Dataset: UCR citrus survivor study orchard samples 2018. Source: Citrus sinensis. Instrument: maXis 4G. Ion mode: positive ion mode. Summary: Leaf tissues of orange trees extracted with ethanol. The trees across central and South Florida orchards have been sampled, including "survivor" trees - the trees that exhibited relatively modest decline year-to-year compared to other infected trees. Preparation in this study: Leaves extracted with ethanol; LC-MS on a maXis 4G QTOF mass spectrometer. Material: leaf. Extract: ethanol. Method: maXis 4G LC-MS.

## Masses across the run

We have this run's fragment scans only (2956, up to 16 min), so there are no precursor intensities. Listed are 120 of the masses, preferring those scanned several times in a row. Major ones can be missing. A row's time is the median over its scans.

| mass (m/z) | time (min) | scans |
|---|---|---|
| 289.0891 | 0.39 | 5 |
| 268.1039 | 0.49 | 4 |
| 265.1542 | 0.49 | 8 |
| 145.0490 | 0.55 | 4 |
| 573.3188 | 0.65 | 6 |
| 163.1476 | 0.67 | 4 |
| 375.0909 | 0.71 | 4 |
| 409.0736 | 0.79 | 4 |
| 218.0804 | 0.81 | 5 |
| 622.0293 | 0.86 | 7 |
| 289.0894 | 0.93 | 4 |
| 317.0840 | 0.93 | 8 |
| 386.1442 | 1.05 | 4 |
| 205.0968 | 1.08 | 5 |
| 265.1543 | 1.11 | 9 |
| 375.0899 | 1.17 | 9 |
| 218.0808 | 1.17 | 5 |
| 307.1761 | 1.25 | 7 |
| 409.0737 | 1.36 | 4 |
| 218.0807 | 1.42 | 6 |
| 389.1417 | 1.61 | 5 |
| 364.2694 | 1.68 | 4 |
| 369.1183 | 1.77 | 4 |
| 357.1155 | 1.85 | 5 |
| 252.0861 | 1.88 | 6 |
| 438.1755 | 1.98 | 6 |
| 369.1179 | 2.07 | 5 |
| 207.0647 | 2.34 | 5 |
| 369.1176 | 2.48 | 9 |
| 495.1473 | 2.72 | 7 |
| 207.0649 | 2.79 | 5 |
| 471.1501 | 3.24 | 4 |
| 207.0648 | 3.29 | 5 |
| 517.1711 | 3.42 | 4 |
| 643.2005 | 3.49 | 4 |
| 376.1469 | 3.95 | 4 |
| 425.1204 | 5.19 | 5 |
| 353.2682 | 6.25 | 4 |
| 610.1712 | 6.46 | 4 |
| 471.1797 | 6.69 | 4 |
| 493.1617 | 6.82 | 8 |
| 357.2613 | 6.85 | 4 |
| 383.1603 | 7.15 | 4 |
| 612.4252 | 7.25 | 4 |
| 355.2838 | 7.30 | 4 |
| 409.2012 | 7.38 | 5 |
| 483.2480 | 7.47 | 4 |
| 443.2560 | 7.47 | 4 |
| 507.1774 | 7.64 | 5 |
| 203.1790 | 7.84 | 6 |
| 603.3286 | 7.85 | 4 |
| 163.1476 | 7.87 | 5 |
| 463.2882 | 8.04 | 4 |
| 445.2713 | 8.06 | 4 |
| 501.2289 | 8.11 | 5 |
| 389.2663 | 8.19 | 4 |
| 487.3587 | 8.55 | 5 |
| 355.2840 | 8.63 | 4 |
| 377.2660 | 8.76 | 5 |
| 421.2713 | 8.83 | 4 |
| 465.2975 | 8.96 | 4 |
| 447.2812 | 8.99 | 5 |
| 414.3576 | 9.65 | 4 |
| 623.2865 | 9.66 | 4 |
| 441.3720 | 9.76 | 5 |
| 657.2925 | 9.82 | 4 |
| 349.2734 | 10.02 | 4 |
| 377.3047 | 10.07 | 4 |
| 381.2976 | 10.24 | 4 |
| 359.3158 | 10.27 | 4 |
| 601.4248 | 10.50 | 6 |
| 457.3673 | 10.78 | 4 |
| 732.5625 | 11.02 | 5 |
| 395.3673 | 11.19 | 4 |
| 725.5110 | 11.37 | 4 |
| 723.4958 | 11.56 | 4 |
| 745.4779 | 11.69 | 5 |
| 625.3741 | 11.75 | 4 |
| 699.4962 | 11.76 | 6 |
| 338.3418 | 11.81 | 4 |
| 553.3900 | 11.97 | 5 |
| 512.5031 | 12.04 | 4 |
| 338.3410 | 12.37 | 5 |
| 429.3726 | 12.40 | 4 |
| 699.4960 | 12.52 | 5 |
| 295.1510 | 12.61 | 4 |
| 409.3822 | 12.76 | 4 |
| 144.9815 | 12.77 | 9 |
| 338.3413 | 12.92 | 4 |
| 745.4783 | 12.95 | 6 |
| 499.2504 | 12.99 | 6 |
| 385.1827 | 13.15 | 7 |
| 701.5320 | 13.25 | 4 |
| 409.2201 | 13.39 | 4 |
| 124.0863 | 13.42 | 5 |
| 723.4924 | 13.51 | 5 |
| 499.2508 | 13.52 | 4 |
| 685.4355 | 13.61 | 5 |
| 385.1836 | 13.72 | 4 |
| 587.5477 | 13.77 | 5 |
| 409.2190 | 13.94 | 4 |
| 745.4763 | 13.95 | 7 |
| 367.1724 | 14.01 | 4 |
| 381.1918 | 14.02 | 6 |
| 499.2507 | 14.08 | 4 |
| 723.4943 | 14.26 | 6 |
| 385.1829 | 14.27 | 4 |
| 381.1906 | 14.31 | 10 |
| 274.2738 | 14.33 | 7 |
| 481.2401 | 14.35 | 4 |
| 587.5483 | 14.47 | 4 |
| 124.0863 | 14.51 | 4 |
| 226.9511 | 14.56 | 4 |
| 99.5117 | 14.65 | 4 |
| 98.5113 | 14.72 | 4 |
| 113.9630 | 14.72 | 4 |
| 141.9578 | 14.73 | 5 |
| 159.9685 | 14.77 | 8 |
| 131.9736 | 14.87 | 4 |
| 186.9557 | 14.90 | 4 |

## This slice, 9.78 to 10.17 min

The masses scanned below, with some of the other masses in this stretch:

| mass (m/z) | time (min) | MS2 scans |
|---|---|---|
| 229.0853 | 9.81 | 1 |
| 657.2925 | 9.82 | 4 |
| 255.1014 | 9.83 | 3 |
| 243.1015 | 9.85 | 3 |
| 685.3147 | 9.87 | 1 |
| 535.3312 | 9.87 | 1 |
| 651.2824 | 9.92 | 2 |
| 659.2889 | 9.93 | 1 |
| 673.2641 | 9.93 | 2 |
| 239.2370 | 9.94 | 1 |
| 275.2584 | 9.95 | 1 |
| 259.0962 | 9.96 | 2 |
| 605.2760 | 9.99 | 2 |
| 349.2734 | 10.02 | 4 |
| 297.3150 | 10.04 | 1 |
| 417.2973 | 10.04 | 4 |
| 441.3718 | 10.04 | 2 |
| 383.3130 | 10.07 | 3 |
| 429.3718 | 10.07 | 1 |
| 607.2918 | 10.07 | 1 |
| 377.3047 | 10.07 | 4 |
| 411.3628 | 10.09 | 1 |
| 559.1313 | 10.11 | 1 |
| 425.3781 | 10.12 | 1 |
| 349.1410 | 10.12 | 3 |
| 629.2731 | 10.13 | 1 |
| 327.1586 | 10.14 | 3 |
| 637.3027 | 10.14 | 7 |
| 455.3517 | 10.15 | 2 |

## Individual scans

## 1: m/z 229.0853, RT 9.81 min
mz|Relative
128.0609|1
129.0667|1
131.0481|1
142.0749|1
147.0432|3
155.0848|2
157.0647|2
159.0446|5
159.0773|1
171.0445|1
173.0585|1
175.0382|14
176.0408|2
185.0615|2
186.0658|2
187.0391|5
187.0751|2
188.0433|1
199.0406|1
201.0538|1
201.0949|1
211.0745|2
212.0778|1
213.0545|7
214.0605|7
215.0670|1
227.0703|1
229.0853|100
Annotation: Ion formula C14H13O3+; adduct and structure open.
Peaks:
229.0853 = C14H13O3+ (precursor)
214.0605 = C13H10O3+•
213.0545 = C13H9O3+ (loss of CH4)
211.0745 = C14H11O2+ (loss of H2O)
201.0538 = C12H9O3+ (loss of C2H4)
187.0751 = C12H11O2+ (loss of C2H2O)
187.0391 = C11H7O3+ (loss of C3H6)
186.0658 = C12H10O2+•
175.0382 = C10H7O3+ (loss of C4H6)
173.0585 = C11H9O2+ (loss of C3H4O)
171.0445 = C11H7O2+ (loss of C3H6O)
157.0647 = C11H9O+ (loss of C3H4O2)
155.0848 = C12H11+ (loss of C2H2O3)
147.0432 = C9H7O2+ (loss of C5H6O)
131.0481 = C9H7O+ (loss of C5H6O2)

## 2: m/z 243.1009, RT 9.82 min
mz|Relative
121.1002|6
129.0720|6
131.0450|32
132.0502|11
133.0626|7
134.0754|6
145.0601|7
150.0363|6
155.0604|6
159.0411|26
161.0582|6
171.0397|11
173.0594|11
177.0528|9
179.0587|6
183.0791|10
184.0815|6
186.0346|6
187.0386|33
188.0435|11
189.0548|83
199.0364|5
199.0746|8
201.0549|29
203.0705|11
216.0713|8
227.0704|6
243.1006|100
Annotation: Ion formula C15H15O3+; adduct and structure open. Likely class: Coumarins and derivatives.
Peaks:
243.1006 = C15H15O3+ (precursor)
227.0704 = C14H11O3+ (loss of CH4)
203.0705 = C12H11O3+ (loss of C3H4)
201.0549 = C12H9O3+ (loss of C3H6)
199.0746 = C13H11O2+ (loss of C2H4O)
189.0548 = C11H9O3+ (loss of C4H6)
187.0386 = C11H7O3+ (loss of C4H8)
183.0791 = C13H11O+ (loss of C2H4O2)
173.0594 = C11H9O2+ (loss of C4H6O)
161.0582 = C10H9O2+ (loss of C5H6O)

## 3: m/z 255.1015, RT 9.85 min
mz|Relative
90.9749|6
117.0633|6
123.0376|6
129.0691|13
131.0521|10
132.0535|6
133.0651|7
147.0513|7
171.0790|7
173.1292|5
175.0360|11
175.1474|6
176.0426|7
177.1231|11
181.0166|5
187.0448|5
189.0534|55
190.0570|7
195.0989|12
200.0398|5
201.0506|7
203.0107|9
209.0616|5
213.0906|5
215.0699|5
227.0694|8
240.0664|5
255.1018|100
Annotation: Best ion formula, uncertain: C16H15O3+.

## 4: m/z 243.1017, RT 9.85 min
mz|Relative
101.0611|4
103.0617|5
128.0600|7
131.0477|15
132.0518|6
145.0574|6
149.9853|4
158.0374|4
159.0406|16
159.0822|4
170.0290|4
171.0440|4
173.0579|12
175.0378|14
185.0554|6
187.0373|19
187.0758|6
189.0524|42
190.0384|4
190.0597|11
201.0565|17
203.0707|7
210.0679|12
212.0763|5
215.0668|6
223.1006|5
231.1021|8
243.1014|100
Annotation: Ion formula C15H15O3+; adduct and structure open. This scan alone may not settle the call.

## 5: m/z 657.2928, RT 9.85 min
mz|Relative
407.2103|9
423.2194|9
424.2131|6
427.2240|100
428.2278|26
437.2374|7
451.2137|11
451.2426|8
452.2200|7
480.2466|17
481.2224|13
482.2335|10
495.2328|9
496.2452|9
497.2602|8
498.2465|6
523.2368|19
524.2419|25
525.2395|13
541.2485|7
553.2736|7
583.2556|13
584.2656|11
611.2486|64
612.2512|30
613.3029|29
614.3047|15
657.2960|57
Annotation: Losses from the precursor: CO2 to 613.3029, C2H6O to 611.2486.

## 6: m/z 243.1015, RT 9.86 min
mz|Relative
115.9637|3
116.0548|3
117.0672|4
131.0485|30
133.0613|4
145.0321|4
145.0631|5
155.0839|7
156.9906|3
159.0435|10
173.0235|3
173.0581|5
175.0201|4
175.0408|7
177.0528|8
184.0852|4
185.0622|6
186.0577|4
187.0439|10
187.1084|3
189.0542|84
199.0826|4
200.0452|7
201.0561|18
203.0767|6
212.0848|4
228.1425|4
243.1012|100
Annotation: Likely formula C15H14O3 ([M+H]+, ion C15H15O3+). This scan alone may not settle the call.
Chance of each structure:
Auraptenol, C=C(C)C(O)Cc1c(OC)ccc2ccc(=O)oc12 as [M+H-H2O]+ 13%
Meranzin, COc1ccc2ccc(=O)oc2c1CC(O)C(C)(C)O as [M+H-2H2O]+ 6%
Micromarin F, COc1ccc2ccc(=O)oc2c1CC=C(C)CO as [M+H-H2O]+ 4%
8-(2,3-dihydroxypentyl)-7-methoxychromen-2-one, CCC(O)C(O)Cc1c(OC)ccc2ccc(=O)oc12 as [M+H-2H2O]+ 3%
not listed 74%
Peaks:
243.1012 = C15H15O3+ (precursor)
189.0542 = C11H9O3+ (loss of C4H6)
173.0581 = C11H9O2+ (loss of C4H6O)
159.0435 = C10H7O2+ (loss of C5H8O)
131.0485 = C9H7O+ (loss of C6H8O2)

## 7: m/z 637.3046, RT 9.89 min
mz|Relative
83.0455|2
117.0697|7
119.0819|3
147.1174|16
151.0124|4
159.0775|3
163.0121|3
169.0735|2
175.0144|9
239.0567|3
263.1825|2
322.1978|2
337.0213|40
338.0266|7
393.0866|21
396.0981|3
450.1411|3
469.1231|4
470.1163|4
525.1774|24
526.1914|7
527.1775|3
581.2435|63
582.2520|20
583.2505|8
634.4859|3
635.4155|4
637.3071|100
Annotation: Best ion formula, uncertain: C33H51O8P2+.
Chance of each structure for C33H50O8P2 [M+H]+:
CC(C)(C)c1ccc(OP2(=O)OCC3(CO2)COP(=O)(Oc2ccc(C(C)(C)C)cc2C(C)(C)C)OC3)c(C(C)(C)C)c1 47%
not listed 53%
Peaks:
637.3071 = C33H51O8P2+ (precursor)
582.2520 = C29H44O8P2+•
581.2435 = C29H43O8P2+ (loss of C4H8)
525.1774 = C25H35O8P2+ (loss of C8H16)
393.0866 = C15H23O8P2+
337.0213 = C11H15O8P2+
175.0144 = C6H8O4P+
117.0697 = C9H9+

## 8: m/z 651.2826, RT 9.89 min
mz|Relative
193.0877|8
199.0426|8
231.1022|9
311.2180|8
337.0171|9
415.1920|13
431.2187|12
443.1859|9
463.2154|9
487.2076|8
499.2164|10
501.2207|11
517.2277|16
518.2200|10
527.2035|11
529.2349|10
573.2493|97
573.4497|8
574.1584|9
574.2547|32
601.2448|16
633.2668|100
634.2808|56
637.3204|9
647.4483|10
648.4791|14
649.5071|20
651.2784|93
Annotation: Best ion formula, uncertain: C36H44ClN2O7+.
Chance of each structure for C36H43ClN2O7 [M+H]+:
COC(=O)C1(CC(=O)O)CC(=O)N(C)CCC=CC(O)C2CCC2CN2CC3(CCCc4cc(Cl)ccc43)COc3ccc1cc32 38%
COC(=O)C1(CC(=O)O)C2=CC=C3OCC4(CCCc5cc(Cl)ccc54)CN(C=C2)CC2CCC2C(O)C=CCCN(C)C(=O)C31 4%
not listed 58%
Peaks:
651.2784 = C36H44ClN2O7+ (precursor)
634.2808 = C36H43ClN2O6+•
633.2668 = C36H42ClN2O6+ (loss of H2O)
601.2448 = C35H38ClN2O5+
573.2493 = C34H38ClN2O4+ (loss of C2H6O3)
529.2349 = C30H38ClO6+ (loss of C6H6N2O)
527.2035 = C29H34ClNO6+•
501.2207 = C35H32ClN+•
499.2164 = C24H36ClN2O7+ (loss of C12H8)
487.2076 = C30H31O6+ (loss of C6H13ClN2O)
415.1920 = C27H28ClN2+
311.2180 = C13H31N2O6+

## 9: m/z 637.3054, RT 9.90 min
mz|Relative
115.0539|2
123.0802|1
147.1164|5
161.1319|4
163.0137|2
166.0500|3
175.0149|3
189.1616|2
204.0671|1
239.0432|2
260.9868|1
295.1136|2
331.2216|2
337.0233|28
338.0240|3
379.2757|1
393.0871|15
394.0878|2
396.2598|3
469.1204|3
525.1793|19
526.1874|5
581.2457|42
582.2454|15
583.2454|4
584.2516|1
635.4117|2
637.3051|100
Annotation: Best ion formula, uncertain: C33H51O8P2+.
Chance of each structure for C33H50O8P2 [M+H]+:
CC(C)(C)c1ccc(OP2(=O)OCC3(CO2)COP(=O)(Oc2ccc(C(C)(C)C)cc2C(C)(C)C)OC3)c(C(C)(C)C)c1 47%
not listed 53%
Peaks:
637.3051 = C33H51O8P2+ (precursor)
582.2454 = C29H44O8P2+•
526.1874 = C25H36O8P2+•
525.1793 = C25H35O8P2+ (loss of C8H16)
393.0871 = C15H23O8P2+
175.0149 = C6H8O4P+
161.1319 = C12H17+
147.1164 = C11H15+
115.0539 = C9H7+

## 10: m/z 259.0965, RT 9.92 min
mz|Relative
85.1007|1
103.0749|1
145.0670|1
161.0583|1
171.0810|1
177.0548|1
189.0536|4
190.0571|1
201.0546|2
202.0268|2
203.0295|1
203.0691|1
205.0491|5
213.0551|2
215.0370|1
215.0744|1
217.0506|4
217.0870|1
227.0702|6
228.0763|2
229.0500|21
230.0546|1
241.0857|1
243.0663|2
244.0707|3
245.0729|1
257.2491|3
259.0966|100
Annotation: Likely formula C15H14O4 ([M+H]+, ion C15H15O4+). Likely class: Coumarins and derivatives.
Chance of each structure for C15H14O4 [M+H]+:
Xanthoxyletin, COc1c2c(cc3oc(=O)ccc13)OC(C)(C)C=C2 24%
5-Methoxyseselin, COc1cc2c(c3oc(=O)ccc13)C=CC(C)(C)O2 7%
not listed 69%
Peaks:
259.0966 = C15H15O4+ (precursor)
244.0707 = C14H12O4+•
241.0857 = C15H13O3+ (loss of H2O)
229.0500 = C13H9O4+ (loss of C2H6)
227.0702 = C14H11O3+ (loss of CH4O)
213.0551 = C13H9O3+ (loss of C2H6O)
205.0491 = C11H9O4+ (loss of C4H6)
203.0691 = C12H11O3+ (loss of C3H4O)
201.0546 = C12H9O3+ (loss of C3H6O)
189.0536 = C11H9O3+ (loss of C4H6O)
177.0548 = C10H9O3+ (loss of C5H6O)

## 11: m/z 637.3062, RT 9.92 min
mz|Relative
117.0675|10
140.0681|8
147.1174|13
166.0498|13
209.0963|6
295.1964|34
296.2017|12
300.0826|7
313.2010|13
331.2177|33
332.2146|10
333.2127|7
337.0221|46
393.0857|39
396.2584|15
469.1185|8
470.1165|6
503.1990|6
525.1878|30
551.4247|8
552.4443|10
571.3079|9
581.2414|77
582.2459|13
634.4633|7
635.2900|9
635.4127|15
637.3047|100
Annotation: Losses from the precursor: C4H8 to 581.2414, C12H20O10 to 313.2010.

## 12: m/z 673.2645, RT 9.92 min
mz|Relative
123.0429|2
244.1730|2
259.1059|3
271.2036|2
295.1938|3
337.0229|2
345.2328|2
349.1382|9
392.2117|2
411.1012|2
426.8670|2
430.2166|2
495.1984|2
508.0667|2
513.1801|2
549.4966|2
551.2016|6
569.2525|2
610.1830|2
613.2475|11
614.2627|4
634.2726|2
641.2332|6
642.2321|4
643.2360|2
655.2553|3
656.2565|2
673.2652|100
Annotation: Losses from the precursor: H2O to 655.2553.

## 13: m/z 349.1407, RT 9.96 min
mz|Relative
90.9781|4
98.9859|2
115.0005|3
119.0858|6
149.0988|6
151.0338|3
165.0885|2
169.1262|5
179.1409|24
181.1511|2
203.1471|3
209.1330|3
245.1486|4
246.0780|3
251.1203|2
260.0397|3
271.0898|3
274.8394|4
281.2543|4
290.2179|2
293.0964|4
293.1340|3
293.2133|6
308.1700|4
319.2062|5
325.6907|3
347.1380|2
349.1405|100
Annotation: Ion formula C20H22NaO4+; adduct and structure open. This ion alone may not settle the call.

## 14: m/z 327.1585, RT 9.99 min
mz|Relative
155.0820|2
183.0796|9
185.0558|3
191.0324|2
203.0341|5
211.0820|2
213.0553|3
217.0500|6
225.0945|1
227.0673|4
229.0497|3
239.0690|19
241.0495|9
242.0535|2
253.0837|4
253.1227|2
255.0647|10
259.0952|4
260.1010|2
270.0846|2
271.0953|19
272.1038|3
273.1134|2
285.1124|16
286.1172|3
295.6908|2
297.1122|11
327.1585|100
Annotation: Ion formula C20H23O4+; adduct and structure open.
Peaks:
327.1585 = C20H23O4+ (precursor)
297.1122 = C18H17O4+ (loss of C2H6)
285.1124 = C17H17O4+ (loss of C3H6)
272.1038 = C16H16O4+•
271.0953 = C16H15O4+ (loss of C4H8)
259.0952 = C15H15O4+ (loss of C5H8)
255.0647 = C15H11O4+ (loss of C5H12)
253.1227 = C17H17O2+ (loss of C3H6O2)
253.0837 = C16H13O3+ (loss of C4H10O)
241.0495 = C14H9O4+ (loss of C6H14)
239.0690 = C15H11O3+ (loss of C5H12O)
229.0497 = C13H9O4+ (loss of C7H14)
217.0500 = C12H9O4+ (loss of C8H14)
203.0341 = C11H7O4+ (loss of C9H16)
191.0324 = C10H7O4+ (loss of C10H16)
183.0796 = C13H11O+ (loss of C7H12O3)

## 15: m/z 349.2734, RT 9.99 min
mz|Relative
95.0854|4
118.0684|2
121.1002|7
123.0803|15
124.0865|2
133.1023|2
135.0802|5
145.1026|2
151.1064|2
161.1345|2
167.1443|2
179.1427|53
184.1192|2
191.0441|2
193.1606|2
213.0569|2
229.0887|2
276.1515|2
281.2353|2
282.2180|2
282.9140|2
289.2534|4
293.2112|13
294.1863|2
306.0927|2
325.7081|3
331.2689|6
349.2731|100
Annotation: Likely formula C22H36O3 ([M+H]+, ion C22H37O3+). This scan alone may not settle the call.
Peaks:
349.2731 = C22H37O3+ (precursor)
293.2112 = C18H29O3+ (loss of C4H8)
179.1427 = C12H19O+ (loss of C10H18O2)
135.0802 = C9H11O+
123.0803 = C8H11O+
121.1002 = C9H13+
95.0854 = C7H11+

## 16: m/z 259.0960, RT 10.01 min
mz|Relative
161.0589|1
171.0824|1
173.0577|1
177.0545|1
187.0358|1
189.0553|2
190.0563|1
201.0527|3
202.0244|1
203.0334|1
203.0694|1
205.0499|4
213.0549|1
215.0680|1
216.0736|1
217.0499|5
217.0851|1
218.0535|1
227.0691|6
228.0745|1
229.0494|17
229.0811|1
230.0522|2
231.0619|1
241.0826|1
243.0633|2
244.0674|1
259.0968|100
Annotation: Ion formula C15H15O4+; adduct and structure open.
Peaks:
259.0968 = C15H15O4+ (precursor)
243.0633 = C14H11O4+ (loss of CH4)
229.0494 = C13H9O4+ (loss of C2H6)
227.0691 = C14H11O3+ (loss of CH4O)
217.0851 = C13H13O3+ (loss of C2H2O)
217.0499 = C12H9O4+ (loss of C3H6)
213.0549 = C13H9O3+ (loss of C2H6O)
205.0499 = C11H9O4+ (loss of C4H6)
203.0334 = C11H7O4+ (loss of C4H8)
201.0527 = C12H9O3+ (loss of C3H6O)
177.0545 = C10H9O3+ (loss of C5H6O)
161.0589 = C10H9O2+ (loss of C5H6O2)

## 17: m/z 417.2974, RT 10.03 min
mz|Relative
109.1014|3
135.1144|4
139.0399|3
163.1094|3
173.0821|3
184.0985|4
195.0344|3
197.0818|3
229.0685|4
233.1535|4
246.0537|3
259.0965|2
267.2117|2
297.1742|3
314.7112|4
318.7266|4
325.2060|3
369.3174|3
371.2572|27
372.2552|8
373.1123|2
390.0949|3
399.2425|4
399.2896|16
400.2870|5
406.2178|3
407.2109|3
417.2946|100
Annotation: Best ion formula, uncertain: C24H42NaO4+. This scan alone may not settle the call.

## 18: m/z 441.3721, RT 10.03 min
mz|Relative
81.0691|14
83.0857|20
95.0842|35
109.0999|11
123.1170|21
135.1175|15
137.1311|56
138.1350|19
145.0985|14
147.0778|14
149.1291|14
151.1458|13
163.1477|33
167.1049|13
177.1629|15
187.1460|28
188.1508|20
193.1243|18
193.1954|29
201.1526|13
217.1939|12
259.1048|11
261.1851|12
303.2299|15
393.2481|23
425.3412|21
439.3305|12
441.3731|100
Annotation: Ion formula C30H49O2+; adduct and structure open.

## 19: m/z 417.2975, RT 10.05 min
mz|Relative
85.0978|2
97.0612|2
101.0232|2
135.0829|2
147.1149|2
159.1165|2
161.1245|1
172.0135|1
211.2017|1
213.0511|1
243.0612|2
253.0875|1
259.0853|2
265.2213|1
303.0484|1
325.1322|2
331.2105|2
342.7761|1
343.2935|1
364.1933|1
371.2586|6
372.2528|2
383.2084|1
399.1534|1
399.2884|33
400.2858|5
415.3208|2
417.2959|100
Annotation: Best ion formula, uncertain: C24H42NaO4+. This scan alone may not settle the call.

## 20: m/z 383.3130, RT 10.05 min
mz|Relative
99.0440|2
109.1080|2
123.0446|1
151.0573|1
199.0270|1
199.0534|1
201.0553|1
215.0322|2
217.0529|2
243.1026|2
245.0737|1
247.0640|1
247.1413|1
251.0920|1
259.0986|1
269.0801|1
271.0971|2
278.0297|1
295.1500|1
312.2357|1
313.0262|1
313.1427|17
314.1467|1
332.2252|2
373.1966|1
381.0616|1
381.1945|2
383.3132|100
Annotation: Low-mass fragments fit 123.0446 C7H7O2+, 99.0440 C5H7O2+.

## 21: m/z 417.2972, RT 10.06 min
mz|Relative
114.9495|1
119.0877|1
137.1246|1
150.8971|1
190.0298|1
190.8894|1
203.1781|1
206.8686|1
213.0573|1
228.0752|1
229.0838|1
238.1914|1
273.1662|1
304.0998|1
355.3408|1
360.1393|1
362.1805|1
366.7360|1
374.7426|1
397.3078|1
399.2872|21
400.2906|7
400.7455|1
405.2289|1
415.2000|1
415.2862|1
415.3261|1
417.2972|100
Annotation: Best ion formula, uncertain: C24H42NaO4+.
Peaks:
417.2972 = C24H42NaO4+ (precursor)
399.2872 = C24H40NaO3+ (loss of H2O)

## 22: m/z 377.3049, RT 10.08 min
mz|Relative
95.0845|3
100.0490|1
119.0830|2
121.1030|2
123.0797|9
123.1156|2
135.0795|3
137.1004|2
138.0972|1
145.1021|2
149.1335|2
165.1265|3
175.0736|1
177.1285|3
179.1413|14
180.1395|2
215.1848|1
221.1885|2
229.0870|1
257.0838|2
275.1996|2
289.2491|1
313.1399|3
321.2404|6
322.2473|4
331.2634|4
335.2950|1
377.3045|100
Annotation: Best ion formula, uncertain: C24H41O3+.
Peaks:
335.2950 = C22H39O2+ (loss of C2H2O)
331.2634 = C22H35O2+ (loss of C2H6O)
322.2473 = C20H34O3+•
321.2404 = C20H33O3+ (loss of C4H8)
275.1996 = C18H27O2+ (loss of C6H14O)
221.1885 = C15H25O+ (loss of C9H16O2)
165.1265 = C11H17O+
135.0795 = C9H11O+
123.1156 = C9H15+
123.0797 = C8H11O+
95.0845 = C7H11+

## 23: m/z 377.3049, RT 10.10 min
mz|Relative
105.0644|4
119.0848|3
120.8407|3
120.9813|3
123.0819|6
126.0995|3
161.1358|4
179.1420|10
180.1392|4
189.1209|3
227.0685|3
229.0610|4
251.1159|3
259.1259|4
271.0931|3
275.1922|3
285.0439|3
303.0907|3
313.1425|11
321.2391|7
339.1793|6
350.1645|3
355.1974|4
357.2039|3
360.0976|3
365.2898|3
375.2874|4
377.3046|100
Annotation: Best ion formula, uncertain: C24H41O3+. This scan alone may not settle the call.

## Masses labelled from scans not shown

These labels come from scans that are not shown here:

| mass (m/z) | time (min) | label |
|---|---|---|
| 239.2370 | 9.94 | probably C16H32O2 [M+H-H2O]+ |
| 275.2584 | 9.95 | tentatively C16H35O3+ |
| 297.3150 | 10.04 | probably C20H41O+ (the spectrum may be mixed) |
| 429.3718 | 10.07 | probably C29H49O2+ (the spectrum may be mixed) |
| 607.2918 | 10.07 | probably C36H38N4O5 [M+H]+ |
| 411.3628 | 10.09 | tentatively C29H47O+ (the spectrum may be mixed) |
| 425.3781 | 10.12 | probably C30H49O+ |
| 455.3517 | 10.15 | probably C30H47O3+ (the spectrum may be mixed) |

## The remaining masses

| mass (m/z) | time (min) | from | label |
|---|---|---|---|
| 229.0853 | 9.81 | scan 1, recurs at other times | C14H13O3+ (perhaps background, or a peak's tail) |
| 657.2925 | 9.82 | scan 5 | unknown |
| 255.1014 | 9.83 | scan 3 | tentatively C16H15O3+ |
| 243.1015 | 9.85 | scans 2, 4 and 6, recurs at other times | probably C15H14O3 [M+H]+ (perhaps background, or a peak's tail) |
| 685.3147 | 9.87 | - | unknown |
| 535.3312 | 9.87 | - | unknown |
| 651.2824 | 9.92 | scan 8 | tentatively C36H44ClN2O7+ |
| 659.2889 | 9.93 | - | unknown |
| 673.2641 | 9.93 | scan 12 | unknown |
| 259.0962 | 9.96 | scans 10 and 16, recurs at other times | probably C15H14O4 [M+H]+ (perhaps background, or a peak's tail) |
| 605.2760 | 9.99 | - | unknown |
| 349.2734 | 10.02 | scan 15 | probably C22H36O3 [M+H]+ |
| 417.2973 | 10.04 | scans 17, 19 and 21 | tentatively C24H42NaO4+ |
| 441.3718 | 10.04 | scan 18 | probably C30H49O2+ |
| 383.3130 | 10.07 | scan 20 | unknown |
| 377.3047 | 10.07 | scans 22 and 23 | tentatively C24H41O3+ |
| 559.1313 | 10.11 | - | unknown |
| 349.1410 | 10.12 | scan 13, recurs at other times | probably C20H22NaO4+ (perhaps background, or a peak's tail) |
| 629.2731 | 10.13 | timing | probably [M+Na]+ of the molecule that gives 607.2918 (C36H38N4O5) |
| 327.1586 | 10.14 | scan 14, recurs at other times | C20H23O4+ (perhaps background, or a peak's tail) |
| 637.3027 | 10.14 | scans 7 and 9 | tentatively C33H51O8P2+ |

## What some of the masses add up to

- At 10.07 min, 2 masses probably come from one molecule, C36H38N4O5: 607.2918 [M+H]+ and 629.2731 [M+Na]+.